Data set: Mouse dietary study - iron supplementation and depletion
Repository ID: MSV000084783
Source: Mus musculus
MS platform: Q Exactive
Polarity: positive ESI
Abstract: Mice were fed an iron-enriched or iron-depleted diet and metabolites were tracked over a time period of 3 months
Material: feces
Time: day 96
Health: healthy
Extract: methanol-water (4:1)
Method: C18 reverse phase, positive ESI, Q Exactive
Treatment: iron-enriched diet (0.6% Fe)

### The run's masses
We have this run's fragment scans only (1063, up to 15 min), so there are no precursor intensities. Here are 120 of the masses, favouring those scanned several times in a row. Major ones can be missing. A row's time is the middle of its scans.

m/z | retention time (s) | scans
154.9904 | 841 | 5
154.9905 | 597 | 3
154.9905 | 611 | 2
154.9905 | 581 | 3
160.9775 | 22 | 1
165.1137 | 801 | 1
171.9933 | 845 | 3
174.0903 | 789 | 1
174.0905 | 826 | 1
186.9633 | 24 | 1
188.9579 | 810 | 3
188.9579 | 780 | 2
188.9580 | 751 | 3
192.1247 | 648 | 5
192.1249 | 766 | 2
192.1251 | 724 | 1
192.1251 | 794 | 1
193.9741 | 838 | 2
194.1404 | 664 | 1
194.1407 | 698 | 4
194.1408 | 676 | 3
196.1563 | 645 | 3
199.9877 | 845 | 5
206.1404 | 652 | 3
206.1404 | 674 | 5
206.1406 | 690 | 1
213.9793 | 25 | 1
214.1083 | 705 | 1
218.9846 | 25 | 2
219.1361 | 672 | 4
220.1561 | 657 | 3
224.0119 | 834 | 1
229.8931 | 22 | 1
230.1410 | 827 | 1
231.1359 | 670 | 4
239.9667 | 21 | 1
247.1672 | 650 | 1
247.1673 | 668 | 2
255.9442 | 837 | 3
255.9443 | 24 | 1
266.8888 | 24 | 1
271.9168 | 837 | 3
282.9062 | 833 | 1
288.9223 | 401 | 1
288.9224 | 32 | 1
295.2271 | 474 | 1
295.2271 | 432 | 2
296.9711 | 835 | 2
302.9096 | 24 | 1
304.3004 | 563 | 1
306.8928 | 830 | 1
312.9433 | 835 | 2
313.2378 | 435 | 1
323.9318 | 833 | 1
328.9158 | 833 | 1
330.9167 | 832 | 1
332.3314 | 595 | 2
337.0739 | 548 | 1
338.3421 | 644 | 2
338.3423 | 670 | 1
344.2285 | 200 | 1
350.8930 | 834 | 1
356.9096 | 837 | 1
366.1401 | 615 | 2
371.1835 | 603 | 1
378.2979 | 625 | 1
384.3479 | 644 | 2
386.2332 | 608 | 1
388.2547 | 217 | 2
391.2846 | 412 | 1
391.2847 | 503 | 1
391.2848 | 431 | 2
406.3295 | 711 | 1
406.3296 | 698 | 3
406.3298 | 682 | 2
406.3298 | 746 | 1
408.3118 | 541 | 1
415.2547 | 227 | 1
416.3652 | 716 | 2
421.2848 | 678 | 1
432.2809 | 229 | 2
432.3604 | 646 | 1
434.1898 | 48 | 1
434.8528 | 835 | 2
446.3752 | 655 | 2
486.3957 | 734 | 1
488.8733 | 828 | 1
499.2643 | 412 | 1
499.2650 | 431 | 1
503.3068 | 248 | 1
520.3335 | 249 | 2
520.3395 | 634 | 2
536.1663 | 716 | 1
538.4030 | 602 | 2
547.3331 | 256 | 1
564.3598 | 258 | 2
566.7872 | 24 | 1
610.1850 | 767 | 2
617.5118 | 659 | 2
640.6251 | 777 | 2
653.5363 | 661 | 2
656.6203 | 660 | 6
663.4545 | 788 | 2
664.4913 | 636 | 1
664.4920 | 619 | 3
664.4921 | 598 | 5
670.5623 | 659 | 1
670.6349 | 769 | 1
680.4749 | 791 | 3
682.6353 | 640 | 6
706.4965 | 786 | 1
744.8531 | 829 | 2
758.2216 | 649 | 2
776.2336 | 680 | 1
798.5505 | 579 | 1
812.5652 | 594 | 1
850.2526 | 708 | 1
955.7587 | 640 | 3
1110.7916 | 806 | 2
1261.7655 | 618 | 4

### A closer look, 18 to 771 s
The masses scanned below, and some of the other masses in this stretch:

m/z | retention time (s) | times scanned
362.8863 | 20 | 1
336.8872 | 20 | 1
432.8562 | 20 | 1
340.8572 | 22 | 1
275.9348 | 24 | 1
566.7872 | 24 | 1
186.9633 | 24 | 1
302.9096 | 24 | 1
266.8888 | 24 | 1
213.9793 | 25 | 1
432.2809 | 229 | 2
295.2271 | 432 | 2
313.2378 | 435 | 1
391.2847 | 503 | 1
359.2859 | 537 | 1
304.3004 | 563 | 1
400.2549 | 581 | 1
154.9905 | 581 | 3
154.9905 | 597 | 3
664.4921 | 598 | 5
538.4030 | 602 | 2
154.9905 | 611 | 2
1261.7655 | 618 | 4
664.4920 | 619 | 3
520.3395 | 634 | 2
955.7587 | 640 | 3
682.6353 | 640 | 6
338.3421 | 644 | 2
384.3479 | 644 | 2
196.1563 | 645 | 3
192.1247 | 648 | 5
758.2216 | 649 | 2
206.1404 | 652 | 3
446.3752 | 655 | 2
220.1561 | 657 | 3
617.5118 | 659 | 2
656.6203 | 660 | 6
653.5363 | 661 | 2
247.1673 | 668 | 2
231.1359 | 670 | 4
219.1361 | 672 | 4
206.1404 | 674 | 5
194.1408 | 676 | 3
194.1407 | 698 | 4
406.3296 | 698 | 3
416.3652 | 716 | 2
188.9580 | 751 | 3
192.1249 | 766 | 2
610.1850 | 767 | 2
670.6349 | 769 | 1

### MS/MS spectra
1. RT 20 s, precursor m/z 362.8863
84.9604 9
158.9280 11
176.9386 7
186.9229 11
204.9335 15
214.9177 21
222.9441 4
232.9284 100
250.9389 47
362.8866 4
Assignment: Reads as inorganic or metal-containing ion. Estimated probability 0.80.

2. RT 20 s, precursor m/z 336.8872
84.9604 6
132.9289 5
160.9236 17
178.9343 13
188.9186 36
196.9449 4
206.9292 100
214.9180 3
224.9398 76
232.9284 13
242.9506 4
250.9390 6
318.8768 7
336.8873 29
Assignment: Reads as inorganic or metal-containing ion. Estimated probability 0.80.

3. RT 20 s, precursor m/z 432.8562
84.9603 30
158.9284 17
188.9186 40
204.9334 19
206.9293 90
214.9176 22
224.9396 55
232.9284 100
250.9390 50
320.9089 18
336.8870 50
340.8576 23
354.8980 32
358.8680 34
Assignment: Reads as inorganic or metal-containing ion. Estimated probability 0.80.

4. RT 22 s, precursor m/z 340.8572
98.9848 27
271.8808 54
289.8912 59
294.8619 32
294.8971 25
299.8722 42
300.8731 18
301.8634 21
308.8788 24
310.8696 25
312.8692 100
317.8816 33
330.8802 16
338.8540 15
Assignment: Reads as inorganic or metal-containing ion. Estimated probability 0.65.

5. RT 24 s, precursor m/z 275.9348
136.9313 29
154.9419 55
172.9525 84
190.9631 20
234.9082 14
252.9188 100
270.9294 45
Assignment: Reads as inorganic or metal-containing ion. Estimated probability 0.80.

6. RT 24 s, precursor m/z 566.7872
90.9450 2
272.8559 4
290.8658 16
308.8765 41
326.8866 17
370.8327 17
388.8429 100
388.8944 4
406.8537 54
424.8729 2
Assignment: Reads as inorganic or metal-containing ion. Estimated probability 0.65.

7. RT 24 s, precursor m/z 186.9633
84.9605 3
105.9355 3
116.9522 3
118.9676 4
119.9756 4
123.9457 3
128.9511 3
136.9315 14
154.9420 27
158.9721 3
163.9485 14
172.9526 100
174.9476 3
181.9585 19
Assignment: Reads as inorganic or metal-containing ion. Estimated probability 0.65.

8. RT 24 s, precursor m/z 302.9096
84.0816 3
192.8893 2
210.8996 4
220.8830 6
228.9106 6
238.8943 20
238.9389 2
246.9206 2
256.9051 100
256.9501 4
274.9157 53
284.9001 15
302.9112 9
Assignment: Reads as inorganic or metal-containing ion. Estimated probability 0.65.

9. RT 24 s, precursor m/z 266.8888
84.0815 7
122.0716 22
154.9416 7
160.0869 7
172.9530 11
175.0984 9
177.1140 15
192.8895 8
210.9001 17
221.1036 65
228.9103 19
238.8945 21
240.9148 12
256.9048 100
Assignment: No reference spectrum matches. Formula: undetermined. Mass differences fit CO to 238.8945.

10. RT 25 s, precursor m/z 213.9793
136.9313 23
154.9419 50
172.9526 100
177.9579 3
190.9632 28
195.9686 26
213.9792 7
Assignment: Reads as inorganic or metal-containing ion. Estimated probability 0.80.

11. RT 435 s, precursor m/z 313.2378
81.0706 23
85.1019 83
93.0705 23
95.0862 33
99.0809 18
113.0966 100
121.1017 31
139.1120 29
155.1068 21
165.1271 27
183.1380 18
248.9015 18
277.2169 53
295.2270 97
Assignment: Assigned product ions: 277.2169 C18H29O2+, 139.1120 C9H15O+, 121.1017 C9H13+, 113.0966 C7H13O+, 95.0862 C7H11+, 85.1019 C6H13+. Ion formula C18H33O4+; adduct and structure open. Estimated probability 0.99.
Structure candidates for C18H32O4 [M+H]+, most likely first:
- 0.13 10,12-dioxooctadecanoic acid, CCCCCCC(=O)CC(=O)CCCCCCCCC(=O)O
- 0.87 none of these

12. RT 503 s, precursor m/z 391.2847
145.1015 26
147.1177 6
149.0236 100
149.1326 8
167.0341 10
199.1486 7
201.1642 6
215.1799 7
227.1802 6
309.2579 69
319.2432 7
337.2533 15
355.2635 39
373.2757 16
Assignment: Fragment formulas: 149.0236 C8H5O3+, 145.1015 C11H13+. Putatively 12-Ketolithocholic acid (C24H38O4, [M+H]+): CC(CCC(=O)O)C1CCC2C3CCC4CC(O)CCC4(C)C3CC(=O)C12C. Compound class: Steroids and steroid derivatives.

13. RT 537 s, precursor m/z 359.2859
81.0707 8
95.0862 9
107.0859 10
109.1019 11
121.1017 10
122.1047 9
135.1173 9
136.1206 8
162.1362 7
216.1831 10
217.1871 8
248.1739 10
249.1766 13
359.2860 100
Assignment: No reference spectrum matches. Formula: undetermined. Small ions: 135.1173 C10H15+, 121.1017 C9H13+, 109.1019 C8H13+, 107.0859 C8H11+, 95.0862 C7H11+.

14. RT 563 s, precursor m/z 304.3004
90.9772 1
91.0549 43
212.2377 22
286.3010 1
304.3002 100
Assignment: Assigned ions: 212.2377 C14H30N+, 91.0549 C7H7+. Ion formula C21H38N+; adduct and structure open. Estimated probability 1.00. Class: Benzene and substituted derivatives.

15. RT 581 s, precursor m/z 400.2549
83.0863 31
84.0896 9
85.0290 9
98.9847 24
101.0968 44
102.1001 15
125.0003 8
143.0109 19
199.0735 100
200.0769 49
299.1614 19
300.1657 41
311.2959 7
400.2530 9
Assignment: Likely Tri(butoxyethyl)phosphate, CCCCOCCOP(=O)(OCCOCCCC)OCCOCCCC (C18H39O7P, [M+H]+). Estimated probability 0.85. Class: Organic phosphoric acids and derivatives. What was isolated is the M+1 isotope of that ion.

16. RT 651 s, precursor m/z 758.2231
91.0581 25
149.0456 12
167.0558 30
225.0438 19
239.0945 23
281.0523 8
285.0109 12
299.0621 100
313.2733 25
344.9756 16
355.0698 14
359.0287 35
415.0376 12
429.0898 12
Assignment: Reads as siloxane background ion. Estimated probability 0.95.

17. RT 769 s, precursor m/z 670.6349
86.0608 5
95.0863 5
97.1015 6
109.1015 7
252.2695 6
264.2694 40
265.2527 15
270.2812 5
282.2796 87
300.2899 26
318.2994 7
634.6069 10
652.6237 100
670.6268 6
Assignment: Fragment formulas: 282.2796 C18H36NO+, 264.2694 C18H34N+. Ion formula C41H84NO5+; adduct and structure open.

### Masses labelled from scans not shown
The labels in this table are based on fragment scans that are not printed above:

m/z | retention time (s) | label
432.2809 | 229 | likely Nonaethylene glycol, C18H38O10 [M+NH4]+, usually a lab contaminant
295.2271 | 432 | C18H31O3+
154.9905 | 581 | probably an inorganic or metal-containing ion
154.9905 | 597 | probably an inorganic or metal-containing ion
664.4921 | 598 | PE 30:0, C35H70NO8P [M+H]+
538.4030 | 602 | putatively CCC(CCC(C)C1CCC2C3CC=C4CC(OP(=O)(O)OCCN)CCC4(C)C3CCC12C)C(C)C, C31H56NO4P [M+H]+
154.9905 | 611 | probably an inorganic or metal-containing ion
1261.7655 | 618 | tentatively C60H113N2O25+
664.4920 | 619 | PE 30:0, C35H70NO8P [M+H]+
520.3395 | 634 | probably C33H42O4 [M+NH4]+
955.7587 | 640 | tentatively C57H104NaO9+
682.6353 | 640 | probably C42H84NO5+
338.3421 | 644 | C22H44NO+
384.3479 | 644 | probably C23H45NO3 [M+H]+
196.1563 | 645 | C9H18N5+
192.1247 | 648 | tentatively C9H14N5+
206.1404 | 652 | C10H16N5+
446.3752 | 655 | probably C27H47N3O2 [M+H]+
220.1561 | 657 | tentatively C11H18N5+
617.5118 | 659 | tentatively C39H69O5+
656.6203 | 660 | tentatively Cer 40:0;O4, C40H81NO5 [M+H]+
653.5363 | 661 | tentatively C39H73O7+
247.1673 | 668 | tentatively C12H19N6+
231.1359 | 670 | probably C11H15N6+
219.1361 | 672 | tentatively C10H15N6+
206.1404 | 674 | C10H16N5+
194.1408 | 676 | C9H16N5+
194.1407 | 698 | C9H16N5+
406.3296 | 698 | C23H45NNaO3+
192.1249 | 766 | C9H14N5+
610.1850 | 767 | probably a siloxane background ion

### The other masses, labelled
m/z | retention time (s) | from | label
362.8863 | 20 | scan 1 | probably an inorganic or metal-containing ion
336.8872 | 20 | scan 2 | probably an inorganic or metal-containing ion
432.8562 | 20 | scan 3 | probably an inorganic or metal-containing ion
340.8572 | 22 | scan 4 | probably an inorganic or metal-containing ion
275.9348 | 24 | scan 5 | probably an inorganic or metal-containing ion
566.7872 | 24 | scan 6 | probably an inorganic or metal-containing ion
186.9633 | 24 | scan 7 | probably an inorganic or metal-containing ion
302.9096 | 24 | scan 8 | probably an inorganic or metal-containing ion
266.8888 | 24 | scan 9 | unknown
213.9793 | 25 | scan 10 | probably an inorganic or metal-containing ion
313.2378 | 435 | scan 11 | C18H33O4+
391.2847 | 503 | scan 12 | putatively 12-Ketolithocholic acid, C24H38O4 [M+H]+
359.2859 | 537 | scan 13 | unknown
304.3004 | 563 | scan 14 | C21H38N+
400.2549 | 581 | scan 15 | perhaps an isotope peak of C18H40O7P+
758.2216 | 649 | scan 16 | probably a siloxane background ion
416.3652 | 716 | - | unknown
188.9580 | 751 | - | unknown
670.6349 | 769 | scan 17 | probably C41H84NO5+